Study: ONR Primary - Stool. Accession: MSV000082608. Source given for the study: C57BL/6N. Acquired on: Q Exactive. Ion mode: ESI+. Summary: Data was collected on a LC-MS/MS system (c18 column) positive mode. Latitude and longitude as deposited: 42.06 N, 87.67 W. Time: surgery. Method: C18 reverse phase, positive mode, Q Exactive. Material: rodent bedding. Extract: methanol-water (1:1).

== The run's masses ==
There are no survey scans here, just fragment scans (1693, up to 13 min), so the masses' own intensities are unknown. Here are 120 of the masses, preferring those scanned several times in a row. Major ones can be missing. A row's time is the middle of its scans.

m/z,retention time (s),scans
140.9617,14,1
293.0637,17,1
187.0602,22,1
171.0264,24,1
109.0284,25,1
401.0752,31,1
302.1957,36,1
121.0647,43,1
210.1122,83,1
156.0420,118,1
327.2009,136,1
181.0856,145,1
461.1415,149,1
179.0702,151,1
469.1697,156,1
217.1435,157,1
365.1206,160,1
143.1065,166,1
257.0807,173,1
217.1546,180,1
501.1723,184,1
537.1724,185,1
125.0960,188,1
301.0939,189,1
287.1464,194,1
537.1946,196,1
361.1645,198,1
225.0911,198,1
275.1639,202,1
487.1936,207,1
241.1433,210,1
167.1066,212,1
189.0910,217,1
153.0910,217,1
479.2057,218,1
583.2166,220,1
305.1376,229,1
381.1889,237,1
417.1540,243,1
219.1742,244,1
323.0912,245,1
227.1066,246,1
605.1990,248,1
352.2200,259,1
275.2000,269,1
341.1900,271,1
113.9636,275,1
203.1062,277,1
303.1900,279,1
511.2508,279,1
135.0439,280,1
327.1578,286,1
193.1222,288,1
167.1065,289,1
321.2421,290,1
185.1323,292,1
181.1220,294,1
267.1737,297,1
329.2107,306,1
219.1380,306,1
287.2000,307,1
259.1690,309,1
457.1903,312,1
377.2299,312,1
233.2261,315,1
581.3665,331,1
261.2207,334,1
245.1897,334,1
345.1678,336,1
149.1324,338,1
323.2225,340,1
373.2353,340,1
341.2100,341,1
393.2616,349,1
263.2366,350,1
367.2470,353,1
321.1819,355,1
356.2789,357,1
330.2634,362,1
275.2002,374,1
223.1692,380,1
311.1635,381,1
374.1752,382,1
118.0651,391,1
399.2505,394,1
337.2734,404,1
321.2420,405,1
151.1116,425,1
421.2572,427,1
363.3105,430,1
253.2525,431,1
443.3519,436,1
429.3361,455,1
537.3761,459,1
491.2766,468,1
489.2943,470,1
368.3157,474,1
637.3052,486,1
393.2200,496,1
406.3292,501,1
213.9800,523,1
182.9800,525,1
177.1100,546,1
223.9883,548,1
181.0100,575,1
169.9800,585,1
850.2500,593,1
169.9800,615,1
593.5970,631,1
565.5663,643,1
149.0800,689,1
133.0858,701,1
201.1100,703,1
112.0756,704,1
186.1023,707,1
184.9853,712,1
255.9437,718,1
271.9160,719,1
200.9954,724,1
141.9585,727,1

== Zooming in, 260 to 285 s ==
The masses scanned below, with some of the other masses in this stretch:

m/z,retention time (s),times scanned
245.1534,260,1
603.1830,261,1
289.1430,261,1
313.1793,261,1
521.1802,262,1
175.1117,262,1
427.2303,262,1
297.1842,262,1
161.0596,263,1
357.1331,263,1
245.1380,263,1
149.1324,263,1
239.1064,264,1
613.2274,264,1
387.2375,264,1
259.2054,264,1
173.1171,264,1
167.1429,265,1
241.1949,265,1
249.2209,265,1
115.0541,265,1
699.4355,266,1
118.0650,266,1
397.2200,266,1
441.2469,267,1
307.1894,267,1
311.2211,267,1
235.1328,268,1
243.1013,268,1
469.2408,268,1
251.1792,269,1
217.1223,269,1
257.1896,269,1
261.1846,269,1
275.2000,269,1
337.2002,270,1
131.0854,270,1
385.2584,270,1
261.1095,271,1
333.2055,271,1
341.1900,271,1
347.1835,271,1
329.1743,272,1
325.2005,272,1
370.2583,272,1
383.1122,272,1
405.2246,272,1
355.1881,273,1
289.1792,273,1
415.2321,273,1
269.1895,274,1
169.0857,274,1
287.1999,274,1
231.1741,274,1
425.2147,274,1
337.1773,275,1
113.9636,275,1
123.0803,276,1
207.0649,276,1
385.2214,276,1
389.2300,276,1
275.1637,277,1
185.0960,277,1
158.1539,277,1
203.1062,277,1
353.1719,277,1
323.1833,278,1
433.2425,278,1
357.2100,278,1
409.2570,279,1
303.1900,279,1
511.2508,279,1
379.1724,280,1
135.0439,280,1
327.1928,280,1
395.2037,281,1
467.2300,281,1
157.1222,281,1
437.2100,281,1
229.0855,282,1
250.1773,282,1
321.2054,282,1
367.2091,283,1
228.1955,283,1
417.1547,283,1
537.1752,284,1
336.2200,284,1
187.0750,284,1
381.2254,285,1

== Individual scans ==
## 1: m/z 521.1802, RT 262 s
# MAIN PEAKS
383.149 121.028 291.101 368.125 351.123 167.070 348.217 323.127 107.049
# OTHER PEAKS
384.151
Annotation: Composition C29H29O9+; not identified further.
Peaks: 383.149 C22H23O6+ | 368.125 C21H20O6+• | 351.123 C21H19O5+ | 323.127 C20H19O4+ | 291.101 C19H15O3+ | 167.070 C9H11O3+ | 121.028 C7H5O2+ | 107.049 C7H7O+

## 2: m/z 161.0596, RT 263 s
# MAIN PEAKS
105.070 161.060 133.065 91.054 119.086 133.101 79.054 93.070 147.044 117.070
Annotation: Composition C10H9O2+; not identified further.
Peaks: 161.060 precursor | 147.044 C9H7O2+ (loss of CH2) | 133.065 C9H9O+ (loss of CO) | 117.070 C9H9+ (loss of CO2) | 105.070 C8H9+ (loss of C2O2) | 91.054 C7H7+ (loss of C3H2O2) | 79.054 C6H7+ (loss of C4H2O2)

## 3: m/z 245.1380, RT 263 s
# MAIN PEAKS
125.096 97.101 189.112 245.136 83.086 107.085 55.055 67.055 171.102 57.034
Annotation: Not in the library, but it fragments like Diethyl 2-methyl-3-oxosuccinate (CCOC(=O)C(=O)C(C)C(=O)OCC) offset by +42.0470 = +C3H6. (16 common, 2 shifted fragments) Ion C12H21O5+, neutral C12H20O5. Treat the relationship as a lead only.
Peaks: 245.136 precursor | 189.112 C9H17O4+ (loss of C3H4O) | 171.102 C9H15O3+ (loss of C3H6O2) | 125.096 C8H13O+ | 107.085 C8H11+ | 97.101 C7H13+ | 83.086 C6H11+ | 67.055 C5H7+ | 57.034 C3H5O+ | 55.055 C4H7+

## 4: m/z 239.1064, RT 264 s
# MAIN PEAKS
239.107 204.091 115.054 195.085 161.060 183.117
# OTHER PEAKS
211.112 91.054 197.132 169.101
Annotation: Tentative composition C16H15O2+. This spectrum alone may not be enough to confirm it.

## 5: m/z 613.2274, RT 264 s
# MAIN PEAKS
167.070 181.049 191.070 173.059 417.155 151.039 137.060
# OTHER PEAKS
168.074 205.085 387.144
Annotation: Tentative composition C32H37O12+. Likely class: Furanoid lignans.
Peaks: 417.155 C22H25O8+ | 387.144 C21H23O7+ | 205.085 C12H13O3+ | 191.070 C11H11O3+ | 181.049 C9H9O4+ | 173.059 C11H9O2+ | 167.070 C9H11O3+ | 151.039 C8H7O3+ | 137.060 C8H9O2+

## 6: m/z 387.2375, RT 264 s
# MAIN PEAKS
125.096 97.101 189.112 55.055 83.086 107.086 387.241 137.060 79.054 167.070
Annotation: Composition C20H35O7+; not identified further.
Peaks: 387.241 precursor | 189.112 C9H17O4+ | 167.070 C9H11O3+ | 137.060 C8H9O2+ | 125.096 C8H13O+ | 107.086 C8H11+ | 97.101 C7H13+ | 83.086 C6H11+ | 79.054 C6H7+ | 55.055 C4H7+

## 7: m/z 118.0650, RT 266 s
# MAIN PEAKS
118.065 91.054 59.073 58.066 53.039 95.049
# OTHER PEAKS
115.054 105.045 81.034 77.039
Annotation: Composition C8H8N+; not identified further.

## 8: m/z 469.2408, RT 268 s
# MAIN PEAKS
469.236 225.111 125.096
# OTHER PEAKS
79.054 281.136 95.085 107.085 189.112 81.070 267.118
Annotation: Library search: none. No formula scored well. Low-mass fragments fit 125.096 C8H13O+, 107.085 C8H11+, 95.085 C7H11+, 81.070 C6H9+, 79.054 C6H7+.

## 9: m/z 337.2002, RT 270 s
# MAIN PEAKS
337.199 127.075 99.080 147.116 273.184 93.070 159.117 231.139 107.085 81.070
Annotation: Tentative composition C19H29O5+.
Peaks: 337.199 precursor | 273.184 C18H25O2+ (loss of CH2O2 + H2O) | 231.139 C15H19O2+ | 159.117 C12H15+ | 147.116 C11H15+ | 127.075 C7H11O2+ | 107.085 C8H11+ | 99.080 C6H11O+ | 93.070 C7H9+ | 81.070 C6H9+

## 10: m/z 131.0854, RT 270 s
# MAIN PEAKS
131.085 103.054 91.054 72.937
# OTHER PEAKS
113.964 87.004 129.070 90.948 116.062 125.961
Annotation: Composition C10H11+; not identified further.
Peaks: 131.085 precursor | 116.062 C9H8+• | 103.054 C8H7+ (loss of C2H4) | 91.054 C7H7+ (loss of C3H4)

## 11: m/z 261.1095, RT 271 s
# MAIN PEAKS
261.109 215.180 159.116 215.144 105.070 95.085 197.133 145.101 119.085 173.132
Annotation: Tentative composition C13H18NaO4+. This scan alone may not settle the call.
Peaks: 261.109 precursor | 159.116 C12H15+ | 145.101 C11H13+ | 119.085 C9H11+ | 105.070 C8H9+ | 95.085 C7H11+

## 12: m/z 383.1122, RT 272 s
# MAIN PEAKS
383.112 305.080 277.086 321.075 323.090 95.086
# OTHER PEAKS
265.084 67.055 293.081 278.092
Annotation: Composition C21H19O7+; not identified further.
Peaks: 383.112 precursor | 323.090 C19H15O5+ (loss of C2H4O2) | 321.075 C19H13O5+ (loss of C2H6O2) | 305.080 C19H13O4+ (loss of C2H6O3) | 293.081 C18H13O4+ (loss of C3H6O3) | 277.086 C18H13O3+ | 95.086 C7H11+ | 67.055 C5H7+

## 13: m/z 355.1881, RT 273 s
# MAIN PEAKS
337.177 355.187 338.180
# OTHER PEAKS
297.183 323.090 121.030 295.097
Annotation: C20H28NaO4+; most likely C20H28O4 as [M+Na]+. No structure assigned.
Peaks: 355.187 precursor | 337.177 C20H26NaO3+ (loss of H2O)
Structure candidates for C20H28O4 [M+Na]+, most likely first: CC(C)(O)c1ccc2c(c1)C(O)CC1C(C)(C(=O)O)CCCC21C (9%) | Horminone, CC(C)C1=C(O)C2=C(C(=O)C1=O)C1(C)CCCC(C)(C)C1CC2O (6%) | Jatrointelone L from S.guyanensis, CC1CC2C(CCC3(C)OC3C3=C(C1=O)C(O)C(C)C3=O)C2(C)C (4%) | none of these (81%)

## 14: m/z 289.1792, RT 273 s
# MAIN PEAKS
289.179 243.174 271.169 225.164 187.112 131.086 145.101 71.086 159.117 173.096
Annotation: Composition C18H25O3+; not identified further.
Peaks: 289.179 precursor | 271.169 C18H23O2+ (loss of H2O) | 243.174 C17H23O+ (loss of CH2O2) | 225.164 C17H21+ (loss of CH2O2 + H2O) | 187.112 C13H15O+ | 173.096 C12H13O+ | 159.117 C12H15+ | 145.101 C11H13+ | 131.086 C10H11+ | 71.086 C5H11+

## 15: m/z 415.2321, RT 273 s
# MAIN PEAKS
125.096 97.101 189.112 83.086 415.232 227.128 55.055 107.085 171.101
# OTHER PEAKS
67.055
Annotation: Composition C21H35O8+; not identified further.
Peaks: 415.232 precursor | 227.128 C12H19O4+ | 189.112 C9H17O4+ | 171.101 C9H15O3+ | 125.096 C8H13O+ | 107.085 C8H11+ | 97.101 C7H13+ | 83.086 C6H11+ | 67.055 C5H7+ | 55.055 C4H7+

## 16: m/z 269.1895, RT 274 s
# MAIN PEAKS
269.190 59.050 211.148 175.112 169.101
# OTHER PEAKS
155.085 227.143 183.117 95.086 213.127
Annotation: Composition C19H25O+; not identified further.
Peaks: 269.190 precursor | 227.143 C16H19O+ (loss of C3H6) | 213.127 C15H17O+ (loss of C4H8) | 211.148 C16H19+ (loss of C3H6O) | 183.117 C14H15+ (loss of C5H10O) | 175.112 C12H15O+ (loss of C7H10) | 169.101 C13H13+ | 155.085 C12H11+ | 95.086 C7H11+ | 59.050 C3H7O+

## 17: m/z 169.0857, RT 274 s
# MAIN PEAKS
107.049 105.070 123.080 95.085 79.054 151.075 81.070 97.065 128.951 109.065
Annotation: Composition C9H13O3+; not identified further.
Peaks: 151.075 C9H11O2+ (loss of H2O) | 123.080 C8H11O+ (loss of CH2O2) | 109.065 C7H9O+ (loss of C2H4O2) | 107.049 C7H7O+ (loss of C2H6O2) | 105.070 C8H9+ (loss of CH2O2 + H2O) | 97.065 C6H9O+ (loss of C3H4O2) | 95.085 C7H11+ (loss of C2H2O3) | 81.070 C6H9+ (loss of C3H4O3) | 79.054 C6H7+ (loss of C3H6O3)

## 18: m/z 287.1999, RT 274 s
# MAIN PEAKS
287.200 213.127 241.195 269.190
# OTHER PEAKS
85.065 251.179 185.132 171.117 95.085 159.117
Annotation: Composition C19H27O2+; not identified further.
Peaks: 287.200 precursor | 269.190 C19H25O+ (loss of H2O) | 251.179 C19H23+ (loss of 2 H2O) | 241.195 C18H25+ (loss of CH2O2) | 213.127 C15H17O+ (loss of C4H10O) | 185.132 C14H17+ | 171.117 C13H15+ | 159.117 C12H15+ | 95.085 C7H11+ | 85.065 C5H9O+

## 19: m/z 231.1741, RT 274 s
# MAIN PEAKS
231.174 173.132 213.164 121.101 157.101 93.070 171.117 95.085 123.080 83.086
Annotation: Composition C16H23O+; not identified further.
Peaks: 231.174 precursor | 213.164 C16H21+ (loss of H2O) | 173.132 C13H17+ (loss of C3H6O) | 171.117 C13H15+ (loss of C3H8O) | 157.101 C12H13+ (loss of C4H10O) | 123.080 C8H11O+ | 121.101 C9H13+ | 95.085 C7H11+ | 93.070 C7H9+ | 83.086 C6H11+

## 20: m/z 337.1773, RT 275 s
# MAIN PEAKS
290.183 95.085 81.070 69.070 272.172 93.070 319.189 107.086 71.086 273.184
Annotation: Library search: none. No formula scored well. Low-mass fragments fit 107.086 C8H11+, 95.085 C7H11+, 93.070 C7H9+, 81.070 C6H9+, 71.086 C5H11+, 69.070 C5H9+.

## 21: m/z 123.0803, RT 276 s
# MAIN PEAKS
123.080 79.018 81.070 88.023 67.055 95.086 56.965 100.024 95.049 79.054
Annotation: C8H11O+; most likely C8H10O as [M+H]+. No structure assigned.
Peaks: 123.080 precursor | 95.086 C7H11+ (loss of CO) | 95.049 C6H7O+ (loss of C2H4) | 81.070 C6H9+ (loss of C2H2O) | 79.054 C6H7+ (loss of C2H4O) | 79.018 C5H3O+ (loss of C3H8) | 67.055 C5H7+ (loss of C3H4O)
Structure candidates for C8H10O [M+H]+, most likely first: 4-Ethylphenol, CCc1ccc(O)cc1 (6%) | 1-Phenylethanol, CC(O)c1ccccc1 (5%) | 2-Methylbenzyl alcohol, Cc1ccccc1CO (4%) | 2,6-Xylenol, Cc1cccc(C)c1O (3%) | none of these (82%)

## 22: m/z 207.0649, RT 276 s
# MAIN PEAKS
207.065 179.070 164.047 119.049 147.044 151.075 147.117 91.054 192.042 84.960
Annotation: Composition C11H11O4+; not identified further.
Peaks: 207.065 precursor | 192.042 C10H8O4+• | 179.070 C10H11O3+ (loss of CO) | 164.047 C9H8O3+• | 151.075 C9H11O2+ (loss of C2O2) | 147.044 C9H7O2+ (loss of C2H4O2) | 119.049 C8H7O+ (loss of C3H4O3) | 91.054 C7H7+

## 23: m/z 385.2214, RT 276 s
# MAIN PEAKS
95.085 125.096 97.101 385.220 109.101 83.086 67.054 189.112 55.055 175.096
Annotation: Tentative composition C20H33O7+. Another ion of the same compound would help confirm this.
Peaks: 385.220 precursor | 189.112 C9H17O4+ | 175.096 C8H15O4+ | 125.096 C8H13O+ | 109.101 C8H13+ | 97.101 C7H13+ | 95.085 C7H11+ | 83.086 C6H11+ | 67.054 C5H7+ | 55.055 C4H7+

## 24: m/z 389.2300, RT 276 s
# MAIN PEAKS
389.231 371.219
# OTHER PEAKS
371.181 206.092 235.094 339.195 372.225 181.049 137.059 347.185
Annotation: C21H34NaO5+; most likely C21H34O5 as [M+Na]+. No structure assigned.
Peaks: 389.231 precursor | 371.219 C21H32NaO4+ (loss of H2O) | 235.094 C11H16NaO4+ | 181.049 C9H9O4+ | 137.059 C8H9O2+

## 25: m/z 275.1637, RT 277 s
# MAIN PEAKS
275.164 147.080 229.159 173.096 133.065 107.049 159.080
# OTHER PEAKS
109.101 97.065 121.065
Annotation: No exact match. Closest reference: 7-hydroxy-1,4a-dimethyl-9-oxo-7-propan-2-yl-2,3,4,4b,5,6,10,10a-octahydrophenanthrene-1-carboxylic acid, CC(C)C1(O)C=C2C(=O)CC3C(C)(C(=O)O)CCCC3(C)C2CC1 ([M+H-H2O]+ 317.2111), shifted by -42.0470 (-C3H6). 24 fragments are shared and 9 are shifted. That gives C17H23O3+. The formula is firmer than the structure.
Peaks: 275.164 precursor | 229.159 C16H21O+ (loss of CH2O2) | 173.096 C12H13O+ | 159.080 C11H11O+ | 147.080 C10H11O+ | 133.065 C9H9O+ | 121.065 C8H9O+ | 109.101 C8H13+ | 107.049 C7H7O+

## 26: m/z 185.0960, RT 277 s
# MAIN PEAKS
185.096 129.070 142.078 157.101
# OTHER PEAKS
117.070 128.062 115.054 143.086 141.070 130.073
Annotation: Composition C13H13O+; not identified further.
Peaks: 185.096 precursor | 157.101 C12H13+ (loss of CO) | 143.086 C11H11+ (loss of C2H2O) | 142.078 C11H10+• | 141.070 C11H9+ (loss of C2H4O) | 129.070 C10H9+ (loss of C3H4O) | 128.062 C10H8+• | 117.070 C9H9+ (loss of C4H4O) | 115.054 C9H7+ (loss of C4H6O)

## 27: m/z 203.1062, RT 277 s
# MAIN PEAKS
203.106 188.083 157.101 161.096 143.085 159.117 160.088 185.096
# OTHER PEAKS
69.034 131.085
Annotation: Composition C13H15O2+; not identified further.
Peaks: 203.106 precursor | 188.083 C12H12O2+• | 185.096 C13H13O+ (loss of H2O) | 161.096 C11H13O+ (loss of C2H2O) | 160.088 C11H12O+• | 159.117 C12H15+ (loss of CO2) | 157.101 C12H13+ (loss of CH2O2) | 143.085 C11H11+ (loss of C2H4O2) | 131.085 C10H11+ (loss of C3H4O2) | 69.034 C4H5O+

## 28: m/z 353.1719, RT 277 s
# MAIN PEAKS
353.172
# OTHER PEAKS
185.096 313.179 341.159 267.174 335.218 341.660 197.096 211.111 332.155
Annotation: Tentative composition C20H26NaO4+.
Peaks: 353.172 precursor | 313.179 C20H25O3+ (loss of HNaO) | 267.174 C19H23O+ (loss of CH3NaO3) | 211.111 C15H15O+ | 197.096 C14H13O+ | 185.096 C13H13O+

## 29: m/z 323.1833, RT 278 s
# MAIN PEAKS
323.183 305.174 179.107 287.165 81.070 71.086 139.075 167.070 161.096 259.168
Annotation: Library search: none. No formula scored well. Neutral losses: H2O to 305.174, CH2O2 + H2O to 259.168. Low-mass fragments fit 81.070 C6H9+, 71.086 C5H11+.

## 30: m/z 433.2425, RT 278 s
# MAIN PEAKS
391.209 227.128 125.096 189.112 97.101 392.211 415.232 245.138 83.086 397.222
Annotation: Likely magnesium adduct ion: MgC18H39N3O5S+.

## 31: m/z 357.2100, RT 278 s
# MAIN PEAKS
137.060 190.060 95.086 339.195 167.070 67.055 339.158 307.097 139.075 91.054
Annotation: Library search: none. No formula scored well. Low-mass fragments fit 95.086 C7H11+, 91.054 C7H7+. Commonly read as 91.054 (benzyl or tropylium), though other structures fit.

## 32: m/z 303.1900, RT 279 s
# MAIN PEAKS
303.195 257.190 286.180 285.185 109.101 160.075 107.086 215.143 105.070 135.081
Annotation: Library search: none. No formula scored well. Low-mass fragments fit 109.101 C8H13+, 107.086 C8H11+, 105.070 C8H9+.

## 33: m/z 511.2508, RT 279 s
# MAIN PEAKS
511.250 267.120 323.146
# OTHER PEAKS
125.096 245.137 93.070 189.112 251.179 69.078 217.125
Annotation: Tentative composition C24H40NaO10+.
Peaks: 511.250 precursor | 323.146 C15H24NaO6+ | 267.120 C12H20NaO5+ | 245.137 C12H21O5+ | 189.112 C9H17O4+ | 125.096 C8H13O+ | 93.070 C7H9+

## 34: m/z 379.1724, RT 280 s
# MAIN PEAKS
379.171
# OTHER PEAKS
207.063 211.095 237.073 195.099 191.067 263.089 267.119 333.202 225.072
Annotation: C18H28NaO7+; most likely C18H28O7 as [M+Na]+. No structure assigned.
Peaks: 379.171 precursor | 267.119 C12H20NaO5+ | 263.089 C12H16NaO5+ | 237.073 C10H14NaO5+ | 211.095 C9H16NaO4+ | 207.063 C9H12NaO4+ | 195.099 C9H16NaO3+

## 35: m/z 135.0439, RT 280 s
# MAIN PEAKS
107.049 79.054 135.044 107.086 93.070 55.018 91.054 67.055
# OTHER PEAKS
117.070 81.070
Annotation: Composition C8H7O2+; not identified further.
Peaks: 135.044 precursor | 107.049 C7H7O+ (loss of CO) | 91.054 C7H7+ (loss of CO2) | 79.054 C6H7+ (loss of C2O2) | 55.018 C3H3O+ (loss of C5H4O)

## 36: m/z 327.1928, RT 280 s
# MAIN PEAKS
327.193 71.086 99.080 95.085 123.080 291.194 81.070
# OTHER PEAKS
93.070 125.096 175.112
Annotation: C19H28NaO3+; most likely C19H28O3 as [M+Na]+. No structure assigned. Another ion of the same compound would help confirm this.
Peaks: 327.193 precursor | 175.112 C12H15O+ | 125.096 C8H13O+ | 123.080 C8H11O+ | 99.080 C6H11O+ | 95.085 C7H11+ | 93.070 C7H9+ | 81.070 C6H9+ | 71.086 C5H11+

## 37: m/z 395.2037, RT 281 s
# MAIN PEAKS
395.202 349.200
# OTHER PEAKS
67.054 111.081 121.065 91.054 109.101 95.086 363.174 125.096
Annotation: Tentative composition C19H32NaO7+.
Peaks: 395.202 precursor | 125.096 C8H13O+ | 121.065 C8H9O+ | 111.081 C7H11O+ | 109.101 C8H13+ | 95.086 C7H11+ | 91.054 C7H7+ | 67.054 C5H7+

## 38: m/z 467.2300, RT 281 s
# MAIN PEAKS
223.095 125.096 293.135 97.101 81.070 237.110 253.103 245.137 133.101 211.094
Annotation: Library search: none. No formula scored well. Low-mass fragments fit 125.096 C8H13O+, 97.101 C7H13+, 81.070 C6H9+.

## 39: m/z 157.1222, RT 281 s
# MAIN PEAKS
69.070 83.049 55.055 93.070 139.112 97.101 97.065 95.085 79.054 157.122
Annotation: C9H17O2+; most likely C9H16O2 as [M+H]+. No structure assigned. Likely class: Lactones.
Peaks: 157.122 precursor | 139.112 C9H15O+ (loss of H2O) | 97.101 C7H13+ (loss of C2H4O2) | 97.065 C6H9O+ (loss of C3H8O) | 95.085 C7H11+ (loss of C2H6O2) | 93.070 C7H9+ | 83.049 C5H7O+ (loss of C4H10O) | 79.054 C6H7+ | 69.070 C5H9+ (loss of C4H8O2) | 55.055 C4H7+
Structure candidates for C9H16O2 [M+H]+, most likely first: Delta-nonalactone, CCCCC1CCCC(=O)O1 (23%) | -Nonanolactone, CCCCCC1CCC(=O)O1 (14%) | 3-Methyl-4-octanolide, CCCCC1OC(=O)CC1C (5%) | 4-Hydroxynonenal, CCCCCC(O)C=CC=O (3%) | none of these (55%)

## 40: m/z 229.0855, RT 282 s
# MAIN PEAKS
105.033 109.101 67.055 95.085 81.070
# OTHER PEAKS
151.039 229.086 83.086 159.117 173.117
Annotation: C14H13O3+; most likely C14H12O3 as [M+H]+. No structure assigned.
Peaks: 229.086 precursor | 151.039 C8H7O3+ (loss of C6H6) | 105.033 C7H5O+ | 81.070 C6H9+ | 67.055 C5H7+

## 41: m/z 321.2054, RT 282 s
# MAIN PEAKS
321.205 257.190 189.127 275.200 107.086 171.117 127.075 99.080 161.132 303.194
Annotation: Composition C19H29O4+; not identified further.
Peaks: 321.205 precursor | 303.194 C19H27O3+ (loss of H2O) | 275.200 C18H27O2+ (loss of CH2O2) | 257.190 C18H25O+ (loss of CH2O2 + H2O) | 189.127 C13H17O+ | 171.117 C13H15+ | 161.132 C12H17+ | 127.075 C7H11O2+ | 107.086 C8H11+ | 99.080 C6H11O+

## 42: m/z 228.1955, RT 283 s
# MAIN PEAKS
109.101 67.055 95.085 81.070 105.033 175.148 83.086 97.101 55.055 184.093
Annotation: Composition C13H26NO2+; not identified further.
Peaks: 175.148 C13H19+ (loss of 2 H2O + NH3) | 109.101 C8H13+ | 97.101 C7H13+ | 95.085 C7H11+ | 83.086 C6H11+ | 81.070 C6H9+ | 67.055 C5H7+ | 55.055 C4H7+

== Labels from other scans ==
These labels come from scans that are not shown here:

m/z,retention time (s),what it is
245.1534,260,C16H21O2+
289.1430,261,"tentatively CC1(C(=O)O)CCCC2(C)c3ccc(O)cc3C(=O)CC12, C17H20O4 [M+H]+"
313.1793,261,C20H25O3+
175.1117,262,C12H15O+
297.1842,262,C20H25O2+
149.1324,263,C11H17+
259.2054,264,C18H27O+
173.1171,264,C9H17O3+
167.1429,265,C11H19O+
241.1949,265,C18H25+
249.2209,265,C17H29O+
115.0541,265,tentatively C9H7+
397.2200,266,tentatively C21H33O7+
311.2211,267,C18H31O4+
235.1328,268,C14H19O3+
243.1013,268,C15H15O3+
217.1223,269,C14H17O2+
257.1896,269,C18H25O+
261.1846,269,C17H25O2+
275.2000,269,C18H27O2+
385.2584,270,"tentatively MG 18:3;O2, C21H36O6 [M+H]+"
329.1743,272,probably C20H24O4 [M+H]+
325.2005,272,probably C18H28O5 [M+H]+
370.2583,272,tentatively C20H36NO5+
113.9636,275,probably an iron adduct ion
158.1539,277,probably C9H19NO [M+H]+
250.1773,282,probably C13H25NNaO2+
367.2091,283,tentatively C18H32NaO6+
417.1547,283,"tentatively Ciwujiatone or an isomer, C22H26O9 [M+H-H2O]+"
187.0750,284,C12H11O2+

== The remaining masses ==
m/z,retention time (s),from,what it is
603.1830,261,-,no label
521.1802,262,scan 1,C29H29O9+
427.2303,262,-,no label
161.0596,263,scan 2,C10H9O2+
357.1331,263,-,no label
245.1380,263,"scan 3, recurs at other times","C12H21O5+ (perhaps background, or a peak's tail)"
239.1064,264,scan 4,tentatively C16H15O2+
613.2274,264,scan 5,tentatively C32H37O12+
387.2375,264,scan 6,C20H35O7+
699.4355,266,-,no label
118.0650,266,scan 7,probably C8H8N+
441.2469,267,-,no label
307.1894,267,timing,probably [M+H-H2O]+ of the molecule that gives 325.2005 (C18H28O5)
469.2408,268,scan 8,no label
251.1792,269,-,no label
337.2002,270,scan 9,tentatively C19H29O5+
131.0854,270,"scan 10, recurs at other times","C10H11+ (perhaps background, or a peak's tail)"
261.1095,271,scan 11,tentatively C13H18NaO4+
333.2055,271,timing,probably [M+H]+ of the molecule that gives 355.1881 (C20H28O4)
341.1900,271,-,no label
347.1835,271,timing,probably [M+Na]+ of the molecule that gives 325.2005 (C18H28O5)
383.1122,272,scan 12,C21H19O7+
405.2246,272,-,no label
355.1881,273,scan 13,probably C20H28O4 [M+Na]+
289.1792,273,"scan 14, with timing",probably [M+H-2H2O]+ of the molecule that gives 325.2005 (C18H28O5)
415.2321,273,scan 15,C21H35O8+
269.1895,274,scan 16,C19H25O+
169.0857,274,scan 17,C9H13O3+
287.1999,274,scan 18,C19H27O2+
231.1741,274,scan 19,C16H23O+
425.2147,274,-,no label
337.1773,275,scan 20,no label
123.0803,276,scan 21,probably C8H10O [M+H]+
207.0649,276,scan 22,C11H11O4+
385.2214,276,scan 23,tentatively C20H33O7+
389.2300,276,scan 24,probably C21H34O5 [M+Na]+
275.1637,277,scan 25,C17H23O3+
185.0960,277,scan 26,C13H13O+
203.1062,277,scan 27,C13H15O2+
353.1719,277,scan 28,tentatively C20H26NaO4+
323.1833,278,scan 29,no label
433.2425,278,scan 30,probably a magnesium adduct ion
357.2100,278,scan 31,no label
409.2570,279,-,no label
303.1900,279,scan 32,no label
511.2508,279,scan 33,tentatively C24H40NaO10+
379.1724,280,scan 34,probably C18H28O7 [M+Na]+
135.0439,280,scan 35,C8H7O2+
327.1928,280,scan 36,probably C19H28O3 [M+Na]+
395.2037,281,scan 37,tentatively C19H32NaO7+
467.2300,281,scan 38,no label
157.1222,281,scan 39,probably C9H16O2 [M+H]+
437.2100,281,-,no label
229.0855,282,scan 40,probably C14H12O3 [M+H]+
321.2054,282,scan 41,C19H29O4+
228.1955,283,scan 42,C13H26NO2+
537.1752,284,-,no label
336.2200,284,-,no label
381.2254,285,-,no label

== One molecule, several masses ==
- At 272 s, 4 masses probably come from one molecule, C18H28O5: 325.2005 [M+H]+, 347.1835 [M+Na]+, 307.1894 [M+H-H2O]+ and 289.1792 [M+H-2H2O]+.
- At 273 s, 2 masses probably come from one molecule, C20H28O4: 355.1881 [M+Na]+ and 333.2055 [M+H]+.